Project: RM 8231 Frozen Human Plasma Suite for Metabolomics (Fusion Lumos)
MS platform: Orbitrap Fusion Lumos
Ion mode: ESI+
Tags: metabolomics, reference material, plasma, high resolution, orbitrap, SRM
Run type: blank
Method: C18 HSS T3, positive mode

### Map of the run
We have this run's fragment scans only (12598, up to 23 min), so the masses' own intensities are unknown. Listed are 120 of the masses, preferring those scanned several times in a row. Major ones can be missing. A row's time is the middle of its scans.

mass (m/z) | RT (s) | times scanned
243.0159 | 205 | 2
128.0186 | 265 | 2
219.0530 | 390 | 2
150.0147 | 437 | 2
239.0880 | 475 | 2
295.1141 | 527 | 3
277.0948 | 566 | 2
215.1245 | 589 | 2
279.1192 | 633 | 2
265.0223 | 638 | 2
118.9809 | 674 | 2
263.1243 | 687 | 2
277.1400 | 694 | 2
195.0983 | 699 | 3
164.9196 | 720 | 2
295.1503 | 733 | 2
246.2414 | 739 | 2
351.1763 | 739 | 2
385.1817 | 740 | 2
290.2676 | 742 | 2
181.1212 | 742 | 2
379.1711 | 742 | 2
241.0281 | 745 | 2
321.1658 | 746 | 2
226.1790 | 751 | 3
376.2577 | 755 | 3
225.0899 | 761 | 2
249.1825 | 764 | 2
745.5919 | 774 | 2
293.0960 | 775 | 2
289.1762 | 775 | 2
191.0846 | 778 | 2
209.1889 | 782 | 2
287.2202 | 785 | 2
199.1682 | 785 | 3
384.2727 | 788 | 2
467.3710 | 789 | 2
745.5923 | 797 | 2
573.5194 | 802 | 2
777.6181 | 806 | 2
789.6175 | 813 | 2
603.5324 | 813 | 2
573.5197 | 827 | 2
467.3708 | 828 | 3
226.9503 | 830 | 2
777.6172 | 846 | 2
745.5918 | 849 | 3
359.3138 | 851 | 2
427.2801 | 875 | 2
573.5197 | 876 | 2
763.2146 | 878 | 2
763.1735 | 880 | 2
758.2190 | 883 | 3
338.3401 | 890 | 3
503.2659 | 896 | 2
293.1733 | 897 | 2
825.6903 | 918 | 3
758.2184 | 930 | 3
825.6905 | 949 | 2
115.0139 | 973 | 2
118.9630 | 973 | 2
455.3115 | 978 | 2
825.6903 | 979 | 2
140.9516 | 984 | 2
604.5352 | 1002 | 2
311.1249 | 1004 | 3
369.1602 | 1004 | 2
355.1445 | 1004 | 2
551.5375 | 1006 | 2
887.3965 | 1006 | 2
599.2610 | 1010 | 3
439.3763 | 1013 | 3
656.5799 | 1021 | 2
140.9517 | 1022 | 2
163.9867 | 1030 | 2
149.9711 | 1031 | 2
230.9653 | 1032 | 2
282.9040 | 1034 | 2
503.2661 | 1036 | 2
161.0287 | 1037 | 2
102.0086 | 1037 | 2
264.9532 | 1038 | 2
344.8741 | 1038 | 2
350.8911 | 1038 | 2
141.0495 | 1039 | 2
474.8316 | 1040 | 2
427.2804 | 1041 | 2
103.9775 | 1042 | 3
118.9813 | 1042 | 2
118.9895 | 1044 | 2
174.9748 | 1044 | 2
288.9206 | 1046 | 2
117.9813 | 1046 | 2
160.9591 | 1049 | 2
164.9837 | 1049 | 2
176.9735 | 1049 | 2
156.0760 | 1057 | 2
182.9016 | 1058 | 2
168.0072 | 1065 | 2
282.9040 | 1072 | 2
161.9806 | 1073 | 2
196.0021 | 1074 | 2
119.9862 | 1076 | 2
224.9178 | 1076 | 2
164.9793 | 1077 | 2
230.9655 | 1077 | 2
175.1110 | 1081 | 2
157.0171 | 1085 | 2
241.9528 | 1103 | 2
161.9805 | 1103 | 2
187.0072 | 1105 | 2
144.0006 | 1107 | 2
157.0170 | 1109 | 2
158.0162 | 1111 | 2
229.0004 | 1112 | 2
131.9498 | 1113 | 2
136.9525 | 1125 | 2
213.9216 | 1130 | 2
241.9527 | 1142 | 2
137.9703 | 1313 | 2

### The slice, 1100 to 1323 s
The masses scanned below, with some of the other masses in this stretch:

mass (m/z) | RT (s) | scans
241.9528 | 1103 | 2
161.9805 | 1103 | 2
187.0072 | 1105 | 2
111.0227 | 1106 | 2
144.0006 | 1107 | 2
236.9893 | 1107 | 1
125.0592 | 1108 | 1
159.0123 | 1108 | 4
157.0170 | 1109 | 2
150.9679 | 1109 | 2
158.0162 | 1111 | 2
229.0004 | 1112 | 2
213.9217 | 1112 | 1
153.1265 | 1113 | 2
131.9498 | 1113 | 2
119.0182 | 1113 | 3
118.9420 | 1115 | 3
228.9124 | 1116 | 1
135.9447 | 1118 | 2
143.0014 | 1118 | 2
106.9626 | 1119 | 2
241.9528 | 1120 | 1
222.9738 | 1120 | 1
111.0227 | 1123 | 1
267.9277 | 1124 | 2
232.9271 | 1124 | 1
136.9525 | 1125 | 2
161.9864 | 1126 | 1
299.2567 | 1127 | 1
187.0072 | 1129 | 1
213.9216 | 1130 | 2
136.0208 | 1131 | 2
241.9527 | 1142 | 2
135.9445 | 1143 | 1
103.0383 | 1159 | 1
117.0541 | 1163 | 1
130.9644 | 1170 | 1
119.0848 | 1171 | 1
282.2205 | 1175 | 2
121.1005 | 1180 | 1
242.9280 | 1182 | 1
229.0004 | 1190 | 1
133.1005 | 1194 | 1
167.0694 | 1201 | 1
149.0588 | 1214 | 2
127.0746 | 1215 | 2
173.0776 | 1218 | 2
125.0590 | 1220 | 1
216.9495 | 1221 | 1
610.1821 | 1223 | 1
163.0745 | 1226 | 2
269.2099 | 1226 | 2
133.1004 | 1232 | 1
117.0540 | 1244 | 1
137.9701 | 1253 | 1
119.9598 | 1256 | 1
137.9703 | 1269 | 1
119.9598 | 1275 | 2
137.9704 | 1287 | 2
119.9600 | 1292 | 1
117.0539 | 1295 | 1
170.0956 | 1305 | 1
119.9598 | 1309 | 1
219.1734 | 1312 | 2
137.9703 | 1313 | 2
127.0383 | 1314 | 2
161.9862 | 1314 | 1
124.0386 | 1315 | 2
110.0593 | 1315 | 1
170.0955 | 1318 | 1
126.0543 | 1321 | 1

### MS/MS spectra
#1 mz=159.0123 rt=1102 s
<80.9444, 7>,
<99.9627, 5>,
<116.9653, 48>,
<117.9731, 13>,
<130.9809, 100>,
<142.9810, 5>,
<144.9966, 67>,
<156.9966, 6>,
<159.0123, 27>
Likely inorganic or metal-containing ion. (p = 0.80)

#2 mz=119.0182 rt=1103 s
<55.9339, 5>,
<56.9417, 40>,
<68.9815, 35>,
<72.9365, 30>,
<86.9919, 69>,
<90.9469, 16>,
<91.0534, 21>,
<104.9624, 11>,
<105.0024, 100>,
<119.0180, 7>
Reads as magnesium adduct ion (MgC2H7O4+). (p = 0.87)

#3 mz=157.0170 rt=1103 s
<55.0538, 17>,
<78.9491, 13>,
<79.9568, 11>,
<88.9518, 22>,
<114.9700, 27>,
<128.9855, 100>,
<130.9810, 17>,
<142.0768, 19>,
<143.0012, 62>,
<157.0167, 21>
Losses from the precursor: C2H4 to 128.9855, C3H6 to 114.9700. No formula scored well. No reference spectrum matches.

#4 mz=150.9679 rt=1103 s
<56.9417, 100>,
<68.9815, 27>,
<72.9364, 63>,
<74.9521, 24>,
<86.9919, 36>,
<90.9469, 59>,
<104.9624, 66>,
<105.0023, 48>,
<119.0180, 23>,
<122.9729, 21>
Reads as iron adduct ion (FeC2H7O4+). (p = 0.97)

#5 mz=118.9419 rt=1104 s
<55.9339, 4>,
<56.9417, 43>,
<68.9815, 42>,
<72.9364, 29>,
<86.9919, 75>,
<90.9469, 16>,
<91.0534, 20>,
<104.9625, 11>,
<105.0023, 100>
Likely inorganic or metal-containing ion. (p = 0.80)

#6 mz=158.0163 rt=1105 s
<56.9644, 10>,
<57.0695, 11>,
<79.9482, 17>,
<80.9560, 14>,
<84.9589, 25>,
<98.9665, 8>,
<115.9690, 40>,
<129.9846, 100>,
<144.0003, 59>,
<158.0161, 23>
Losses from the precursor: C2H4 to 129.9846, C3H6 to 115.9690. No formula scored well. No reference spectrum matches.

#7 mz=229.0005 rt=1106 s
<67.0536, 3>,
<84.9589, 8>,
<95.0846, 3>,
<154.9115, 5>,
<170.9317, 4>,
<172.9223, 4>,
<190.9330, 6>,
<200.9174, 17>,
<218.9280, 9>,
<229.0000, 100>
Likely inorganic or metal-containing ion. (p = 0.80)

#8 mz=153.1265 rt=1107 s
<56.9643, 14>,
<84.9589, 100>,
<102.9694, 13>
Ion C10H17O+, likely [M+H]+ of C10H16O; structure open. Much of the strong signal is not assigned to this ion.

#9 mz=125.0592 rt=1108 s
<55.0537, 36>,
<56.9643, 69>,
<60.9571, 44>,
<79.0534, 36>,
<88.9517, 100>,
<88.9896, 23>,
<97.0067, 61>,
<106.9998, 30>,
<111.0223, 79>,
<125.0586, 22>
Best ion formula, uncertain: C7H9O2+. This ion alone may not settle the call. Much of the strong signal is not assigned to this ion.

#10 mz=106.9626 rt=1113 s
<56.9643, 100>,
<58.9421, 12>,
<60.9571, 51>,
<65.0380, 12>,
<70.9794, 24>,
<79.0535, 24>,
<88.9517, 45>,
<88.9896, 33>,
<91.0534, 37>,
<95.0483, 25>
Losses from the precursor: H2O to 88.9517, CH2O2 to 60.9571. No formula scored well. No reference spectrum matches.

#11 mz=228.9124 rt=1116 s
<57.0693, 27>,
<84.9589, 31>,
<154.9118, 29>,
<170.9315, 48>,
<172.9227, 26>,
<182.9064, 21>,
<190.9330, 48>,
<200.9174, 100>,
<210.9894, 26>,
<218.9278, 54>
Likely inorganic or metal-containing ion. (p = 0.65)

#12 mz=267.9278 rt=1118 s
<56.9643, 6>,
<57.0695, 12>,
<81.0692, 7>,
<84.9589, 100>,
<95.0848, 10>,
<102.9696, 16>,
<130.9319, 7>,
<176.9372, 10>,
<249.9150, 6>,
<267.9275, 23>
Likely inorganic or metal-containing ion. (p = 0.80)

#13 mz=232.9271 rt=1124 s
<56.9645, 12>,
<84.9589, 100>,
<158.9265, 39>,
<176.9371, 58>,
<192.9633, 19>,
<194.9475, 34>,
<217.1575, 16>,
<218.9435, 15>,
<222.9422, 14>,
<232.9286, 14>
Likely inorganic or metal-containing ion. (p = 0.80)

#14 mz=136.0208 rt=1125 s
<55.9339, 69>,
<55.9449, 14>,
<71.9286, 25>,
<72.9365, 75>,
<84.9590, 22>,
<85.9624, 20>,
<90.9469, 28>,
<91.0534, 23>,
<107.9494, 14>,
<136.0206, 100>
Likely inorganic or metal-containing ion. (p = 0.80)

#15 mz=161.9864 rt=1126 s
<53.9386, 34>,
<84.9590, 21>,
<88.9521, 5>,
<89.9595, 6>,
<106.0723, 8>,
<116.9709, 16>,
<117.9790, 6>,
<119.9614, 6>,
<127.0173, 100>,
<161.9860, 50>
[M+H]+ of C6H5Cl2N, probably 3,4-dichloroaniline, Nc1ccc(Cl)c(Cl)c1. (p = 0.70).
Candidates for C6H5Cl2N [M+H]+, with the chance of each: 3,4-dichloroaniline, Nc1ccc(Cl)c(Cl)c1: 0.70; 2,5-Dichloroaniline, Nc1cc(Cl)ccc1Cl: 0.03; 3,5-Dichloroaniline, Nc1cc(Cl)cc(Cl)c1: 0.03; not listed: 0.24
Fragment ions: 84.9590 = CH3Cl2+ loss of C5H3N; 127.0173 = C6H6ClN+•; 161.9860 = precursor

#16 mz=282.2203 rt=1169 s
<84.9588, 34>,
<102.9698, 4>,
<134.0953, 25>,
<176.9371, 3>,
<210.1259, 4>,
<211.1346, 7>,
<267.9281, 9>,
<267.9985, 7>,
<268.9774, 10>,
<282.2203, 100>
Composition C20H28N+; not identified further. A better scan would help confirm this.

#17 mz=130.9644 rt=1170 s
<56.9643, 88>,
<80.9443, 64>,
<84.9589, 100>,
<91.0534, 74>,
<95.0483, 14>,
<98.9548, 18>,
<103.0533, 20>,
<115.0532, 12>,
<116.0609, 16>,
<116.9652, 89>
Losses from the precursor: CH2O2 to 84.9589, C2H2O3 to 56.9643. No formula scored well. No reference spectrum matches.

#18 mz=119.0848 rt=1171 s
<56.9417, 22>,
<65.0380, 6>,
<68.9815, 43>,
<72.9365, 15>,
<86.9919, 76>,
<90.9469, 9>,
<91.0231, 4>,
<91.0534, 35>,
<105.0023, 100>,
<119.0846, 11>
Best ion formula, uncertain: C9H11+. This ion alone may not settle the call. Much of the strong signal is not assigned to this ion.

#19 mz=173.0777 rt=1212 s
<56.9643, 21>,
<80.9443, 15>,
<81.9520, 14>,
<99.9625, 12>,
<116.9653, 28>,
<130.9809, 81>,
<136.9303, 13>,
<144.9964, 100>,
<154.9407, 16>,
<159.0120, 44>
No formula scored well. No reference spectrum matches.

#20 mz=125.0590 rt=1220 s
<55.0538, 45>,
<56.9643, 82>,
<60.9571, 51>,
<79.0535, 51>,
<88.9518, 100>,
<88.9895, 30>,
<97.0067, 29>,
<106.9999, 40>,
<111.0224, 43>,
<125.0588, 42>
Best ion formula, uncertain: C7H9O2+. This spectrum alone may not be enough to confirm it. Much of the strong signal is not assigned to this ion.

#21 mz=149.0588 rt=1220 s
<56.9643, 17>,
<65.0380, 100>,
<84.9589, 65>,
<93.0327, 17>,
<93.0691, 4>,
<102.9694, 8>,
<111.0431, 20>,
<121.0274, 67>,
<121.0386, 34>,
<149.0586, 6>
Best ion formula, uncertain: C9H9O2+. (p = 0.52).
Candidates for C9H10O3 [M+H-H2O]+, with the chance of each: 4-ethoxybenzoic acid, CCOc1ccc(C(=O)O)cc1: 0.13; Ethyl salicylate, CCOC(=O)c1ccccc1O: 0.05; 2-Ethoxybenzoic acid, CCOc1ccccc1C(=O)O: 0.04; not listed: 0.78
Fragment ions: 65.0380 = C5H5+ loss of C4H4O2; 93.0327 = C6H5O+ loss of C3H4O; 93.0691 = C7H9+ loss of C2O2; 111.0431 = C6H7O2+ loss of C3H2; 121.0274 = C7H5O2+ loss of C2H4; 149.0586 = precursor

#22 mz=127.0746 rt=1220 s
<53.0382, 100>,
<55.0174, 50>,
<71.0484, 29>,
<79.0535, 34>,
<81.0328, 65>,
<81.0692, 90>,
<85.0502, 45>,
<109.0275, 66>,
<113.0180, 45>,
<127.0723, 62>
Ion C7H11O2+, likely [M+H]+ of C7H10O2; structure open. (p = 0.82).
Fragment ions: 53.0382 = C4H5+ loss of C3H6O2; 55.0174 = C3H3O+ loss of C4H8O; 71.0484 = C4H7O+ loss of C3H4O; 79.0535 = C6H7+ loss of CH4O2; 81.0328 = C5H5O+ loss of C2H6O; 81.0692 = C6H9+ loss of CH2O2

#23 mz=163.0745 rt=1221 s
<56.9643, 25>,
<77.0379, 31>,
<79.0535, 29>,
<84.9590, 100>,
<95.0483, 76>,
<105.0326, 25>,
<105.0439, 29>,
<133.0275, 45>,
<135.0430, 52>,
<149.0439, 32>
Composition C10H11O2+; not identified further. (p = 1.00).
Candidates, with the chance of each: Allyl benzoate, C=CCOC(=O)c1ccccc1 as [M+H]+: 0.08; Ethyl 2-methoxybenzoate, CCOC(=O)c1ccccc1OC as [M+H-H2O]+: 0.06; not listed: 0.86
Fragment ions: 77.0379 = C6H5+ loss of C4H6O2; 79.0535 = C6H7+ loss of C4H4O2; 95.0483 = C6H7O+ loss of C4H4O; 105.0326 = C7H5O+ loss of C3H6O; 133.0275 = C8H5O2+ loss of C2H6; 135.0430 = C8H7O2+ loss of C2H4

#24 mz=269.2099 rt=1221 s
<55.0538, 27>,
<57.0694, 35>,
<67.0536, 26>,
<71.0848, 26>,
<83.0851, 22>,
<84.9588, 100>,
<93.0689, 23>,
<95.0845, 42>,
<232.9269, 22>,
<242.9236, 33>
Best ion formula, uncertain: C16H29O3+. (p = 0.68).
Fragment ions: 55.0538 = C4H7+; 57.0694 = C4H9+; 67.0536 = C5H7+; 71.0848 = C5H11+; 83.0851 = C6H11+; 93.0689 = C7H9+; 95.0845 = C7H11+

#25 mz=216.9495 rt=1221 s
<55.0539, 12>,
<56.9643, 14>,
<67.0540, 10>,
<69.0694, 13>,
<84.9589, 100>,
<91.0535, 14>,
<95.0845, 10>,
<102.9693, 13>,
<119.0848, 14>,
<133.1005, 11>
No formula scored well. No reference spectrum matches.

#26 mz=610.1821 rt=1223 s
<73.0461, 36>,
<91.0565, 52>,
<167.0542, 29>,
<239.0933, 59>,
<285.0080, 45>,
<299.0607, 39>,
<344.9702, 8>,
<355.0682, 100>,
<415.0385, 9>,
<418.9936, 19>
Likely siloxane background ion. (p = 0.95)

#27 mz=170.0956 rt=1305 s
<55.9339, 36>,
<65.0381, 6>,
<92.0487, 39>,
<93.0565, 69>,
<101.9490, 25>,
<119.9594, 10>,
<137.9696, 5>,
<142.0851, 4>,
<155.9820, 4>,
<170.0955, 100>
Composition C12H12N+; not identified further. (p = 1.00).
Fragment ions: 65.0381 = C5H5+; 92.0487 = C6H6N+ loss of C6H6; 93.0565 = C6H7N+•; 170.0955 = precursor

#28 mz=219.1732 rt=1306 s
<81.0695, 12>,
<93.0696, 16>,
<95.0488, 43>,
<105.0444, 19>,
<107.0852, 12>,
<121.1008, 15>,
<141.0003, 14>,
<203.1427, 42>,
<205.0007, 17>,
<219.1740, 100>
Composition C15H23O+; not identified further. (p = 1.00).
Candidates, with the chance of each: 3,5-Di-tert-butyl-4-hydroxybenzyl alcohol, CC(C)(C)c1cc(CO)cc(C(C)(C)C)c1O as [M+H-H2O]+: 0.19; Muurolladie-3-One, CC1=CC2C(CC1=O)C(C)=CCC2C(C)C as [M+H]+: 0.04; not listed: 0.77
Fragment ions: 81.0695 = C6H9+; 93.0696 = C7H9+; 95.0488 = C6H7O+; 107.0852 = C8H11+; 121.1008 = C9H13+ loss of C6H10O; 219.1740 = precursor

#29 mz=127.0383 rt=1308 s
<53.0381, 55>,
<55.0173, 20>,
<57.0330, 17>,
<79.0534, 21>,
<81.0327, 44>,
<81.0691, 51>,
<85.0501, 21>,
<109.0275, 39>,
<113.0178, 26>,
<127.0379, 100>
Composition C6H7O3+; not identified further. (p = 1.00).
Fragment ions: 53.0381 = C4H5+ loss of C2H2O3; 55.0173 = C3H3O+ loss of C3H4O2; 57.0330 = C3H5O+ loss of C3H2O2; 81.0327 = C5H5O+ loss of CH2O2; 109.0275 = C6H5O2+ loss of H2O; 127.0379 = precursor

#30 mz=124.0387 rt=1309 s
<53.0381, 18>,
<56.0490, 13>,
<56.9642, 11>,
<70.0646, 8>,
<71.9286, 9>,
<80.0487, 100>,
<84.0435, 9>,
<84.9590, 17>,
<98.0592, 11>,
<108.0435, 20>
Composition C6H6NO2+; not identified further. (p = 0.98).
Fragment ions: 53.0381 = C4H5+ loss of C2HNO2; 80.0487 = C5H6N+ loss of CO2

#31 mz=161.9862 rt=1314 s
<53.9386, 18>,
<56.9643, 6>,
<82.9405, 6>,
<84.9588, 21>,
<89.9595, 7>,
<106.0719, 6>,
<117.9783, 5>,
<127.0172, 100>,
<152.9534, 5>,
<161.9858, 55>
Ion C6H6Cl2N+, likely [M+H]+ of C6H5Cl2N; structure open. (p = 0.98).
Fragment ions: 127.0172 = C6H6ClN+•; 161.9858 = precursor

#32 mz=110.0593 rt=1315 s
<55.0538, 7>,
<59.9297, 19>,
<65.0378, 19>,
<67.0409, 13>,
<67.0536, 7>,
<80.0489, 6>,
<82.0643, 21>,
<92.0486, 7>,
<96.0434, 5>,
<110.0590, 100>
Composition C6H8NO+; not identified further. (p = 1.00).
Fragment ions: 55.0538 = C4H7+ loss of C2HNO; 65.0378 = C5H5+ loss of CH3NO; 67.0536 = C5H7+ loss of HNCO; 80.0489 = C5H6N+ loss of CH2O; 82.0643 = C5H8N+ loss of CO; 92.0486 = C6H6N+ loss of H2O; 96.0434 = C5H6NO+ loss of CH2; 110.0590 = precursor

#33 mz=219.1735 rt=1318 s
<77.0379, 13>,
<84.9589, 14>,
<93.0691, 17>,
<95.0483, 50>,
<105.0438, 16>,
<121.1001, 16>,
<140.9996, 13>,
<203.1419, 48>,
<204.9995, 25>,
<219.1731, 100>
Composition C15H23O+; not identified further. (p = 1.00).
Candidates, with the chance of each: 3,5-Di-tert-butyl-4-hydroxybenzyl alcohol, CC(C)(C)c1cc(CO)cc(C(C)(C)C)c1O as [M+H-H2O]+: 0.19; Muurolladie-3-One, CC1=CC2C(CC1=O)C(C)=CCC2C(C)C as [M+H]+: 0.04; not listed: 0.77
Fragment ions: 77.0379 = C6H5+; 93.0691 = C7H9+; 95.0483 = C6H7O+; 121.1001 = C9H13+ loss of C6H10O; 203.1419 = C14H19O+ loss of CH4; 219.1731 = precursor

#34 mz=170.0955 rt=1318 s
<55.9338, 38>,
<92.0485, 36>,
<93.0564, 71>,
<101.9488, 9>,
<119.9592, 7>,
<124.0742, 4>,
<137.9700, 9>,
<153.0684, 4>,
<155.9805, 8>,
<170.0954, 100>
Composition C12H12N+; not identified further. (p = 1.00).
Fragment ions: 92.0485 = C6H6N+ loss of C6H6; 93.0564 = C6H7N+•; 153.0684 = C12H9+ loss of NH3; 170.0954 = precursor

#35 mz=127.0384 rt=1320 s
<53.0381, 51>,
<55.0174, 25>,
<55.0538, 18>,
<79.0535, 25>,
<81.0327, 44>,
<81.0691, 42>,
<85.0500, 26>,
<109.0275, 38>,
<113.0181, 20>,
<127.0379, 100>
Composition C6H7O3+; not identified further. (p = 1.00).
Fragment ions: 53.0381 = C4H5+ loss of C2H2O3; 55.0174 = C3H3O+ loss of C3H4O2; 55.0538 = C4H7+ loss of C2O3; 81.0327 = C5H5O+ loss of CH2O2; 109.0275 = C6H5O2+ loss of H2O; 127.0379 = precursor

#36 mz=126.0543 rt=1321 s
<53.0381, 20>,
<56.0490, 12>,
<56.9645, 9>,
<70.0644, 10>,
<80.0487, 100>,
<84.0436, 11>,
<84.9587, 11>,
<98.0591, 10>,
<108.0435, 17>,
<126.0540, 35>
Ion C6H8NO2+, likely [M+H]+ of C6H7NO2; structure open. (p = 0.76).
Candidates for C6H7NO2 [M+H]+, with the chance of each: 4-Aminocatechol, Nc1ccc(O)c(O)c1: 0.08; 4-iminocyclohexa-1,5-diene-1,3-diol, N=C1C=CC(O)=CC1O: 0.04; 3-aminobenzene-1,2-diol, Nc1cccc(O)c1O: 0.03; not listed: 0.85
Fragment ions: 53.0381 = C4H5+ loss of C2H3NO2; 56.0490 = C3H6N+ loss of C3H2O2; 70.0644 = C4H8N+ loss of C2O2; 80.0487 = C5H6N+ loss of CH2O2; 84.0436 = C4H6NO+ loss of C2H2O; 98.0591 = C5H8NO+ loss of CO; 108.0435 = C6H6NO+ loss of H2O; 126.0540 = precursor

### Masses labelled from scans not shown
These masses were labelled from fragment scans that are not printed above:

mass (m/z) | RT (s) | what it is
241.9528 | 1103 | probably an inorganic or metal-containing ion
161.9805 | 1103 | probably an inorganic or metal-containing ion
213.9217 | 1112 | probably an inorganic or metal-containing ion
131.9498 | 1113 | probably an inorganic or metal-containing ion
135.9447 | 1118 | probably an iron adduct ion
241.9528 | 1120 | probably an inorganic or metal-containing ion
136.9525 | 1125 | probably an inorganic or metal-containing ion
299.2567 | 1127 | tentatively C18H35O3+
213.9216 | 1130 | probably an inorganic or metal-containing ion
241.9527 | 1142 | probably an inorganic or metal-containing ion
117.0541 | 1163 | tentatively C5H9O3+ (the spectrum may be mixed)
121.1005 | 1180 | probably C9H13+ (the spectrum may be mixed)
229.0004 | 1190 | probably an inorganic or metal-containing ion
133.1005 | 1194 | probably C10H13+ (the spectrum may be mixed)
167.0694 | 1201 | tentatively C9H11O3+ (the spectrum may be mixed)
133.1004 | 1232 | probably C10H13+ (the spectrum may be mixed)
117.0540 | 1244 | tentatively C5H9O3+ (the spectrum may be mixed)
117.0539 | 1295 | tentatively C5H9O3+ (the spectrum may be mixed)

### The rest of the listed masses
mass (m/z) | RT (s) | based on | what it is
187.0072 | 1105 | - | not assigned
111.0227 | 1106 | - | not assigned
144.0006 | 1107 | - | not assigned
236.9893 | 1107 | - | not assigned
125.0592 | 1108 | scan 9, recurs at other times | tentatively C7H9O2+ (the spectrum may be mixed) (perhaps background, or a peak's tail)
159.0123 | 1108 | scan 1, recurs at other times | probably an inorganic or metal-containing ion (perhaps background, or a peak's tail)
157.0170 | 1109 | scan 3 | not assigned
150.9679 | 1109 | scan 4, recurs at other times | probably an iron adduct ion (perhaps background, or a peak's tail)
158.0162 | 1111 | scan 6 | not assigned
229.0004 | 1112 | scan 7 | probably an inorganic or metal-containing ion
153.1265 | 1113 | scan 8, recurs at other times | probably C10H16O [M+H]+ (the spectrum may be mixed) (perhaps background, or a peak's tail)
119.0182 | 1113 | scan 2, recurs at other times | probably a magnesium adduct ion (perhaps background, or a peak's tail)
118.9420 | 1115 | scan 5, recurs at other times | probably an inorganic or metal-containing ion (perhaps background, or a peak's tail)
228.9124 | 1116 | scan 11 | probably an inorganic or metal-containing ion
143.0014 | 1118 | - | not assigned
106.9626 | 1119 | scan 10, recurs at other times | not assigned (perhaps background, or a peak's tail)
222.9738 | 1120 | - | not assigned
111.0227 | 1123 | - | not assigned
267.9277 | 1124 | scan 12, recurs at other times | probably an inorganic or metal-containing ion (perhaps background, or a peak's tail)
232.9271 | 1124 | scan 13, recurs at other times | probably an inorganic or metal-containing ion (perhaps background, or a peak's tail)
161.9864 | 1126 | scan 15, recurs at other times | likely 3,4-dichloroaniline, C6H5Cl2N [M+H]+ (perhaps background, or a peak's tail)
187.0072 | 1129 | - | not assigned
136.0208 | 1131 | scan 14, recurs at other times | probably an inorganic or metal-containing ion (perhaps background, or a peak's tail)
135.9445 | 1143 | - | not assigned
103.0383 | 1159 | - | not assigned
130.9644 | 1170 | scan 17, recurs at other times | not assigned (perhaps background, or a peak's tail)
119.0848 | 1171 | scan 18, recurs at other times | tentatively C9H11+ (the spectrum may be mixed) (perhaps background, or a peak's tail)
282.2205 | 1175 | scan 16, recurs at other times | probably C20H28N+ (perhaps background, or a peak's tail)
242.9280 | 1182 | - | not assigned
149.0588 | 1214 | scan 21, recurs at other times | tentatively C9H9O2+ (perhaps background, or a peak's tail)
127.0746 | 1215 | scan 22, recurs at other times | probably C7H10O2 [M+H]+ (perhaps background, or a peak's tail)
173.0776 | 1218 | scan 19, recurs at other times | not assigned (perhaps background, or a peak's tail)
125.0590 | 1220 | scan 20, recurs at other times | tentatively C7H9O2+ (the spectrum may be mixed) (perhaps background, or a peak's tail)
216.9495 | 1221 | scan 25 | not assigned
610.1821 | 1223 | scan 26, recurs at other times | probably a siloxane background ion (perhaps background, or a peak's tail)
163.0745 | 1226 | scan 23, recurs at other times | C10H11O2+ (perhaps background, or a peak's tail)
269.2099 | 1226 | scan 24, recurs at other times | tentatively C16H29O3+ (perhaps background, or a peak's tail)
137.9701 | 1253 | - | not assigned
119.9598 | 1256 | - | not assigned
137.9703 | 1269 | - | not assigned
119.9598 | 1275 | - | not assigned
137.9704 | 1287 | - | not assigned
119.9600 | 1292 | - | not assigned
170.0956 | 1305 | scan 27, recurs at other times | C12H12N+ (perhaps background, or a peak's tail)
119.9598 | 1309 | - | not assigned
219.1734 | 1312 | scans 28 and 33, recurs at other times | C15H23O+ (perhaps background, or a peak's tail)
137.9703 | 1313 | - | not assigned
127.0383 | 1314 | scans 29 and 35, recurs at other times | C6H7O3+ (perhaps background, or a peak's tail)
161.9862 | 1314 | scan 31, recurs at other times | probably C6H5Cl2N [M+H]+ (perhaps background, or a peak's tail)
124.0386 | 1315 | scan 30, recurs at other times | C6H6NO2+ (perhaps background, or a peak's tail)
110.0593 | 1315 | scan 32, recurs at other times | C6H8NO+ (perhaps background, or a peak's tail)
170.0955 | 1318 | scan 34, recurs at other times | C12H12N+ (perhaps background, or a peak's tail)
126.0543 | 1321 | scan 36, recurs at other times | probably C6H7NO2 [M+H]+ (perhaps background, or a peak's tail)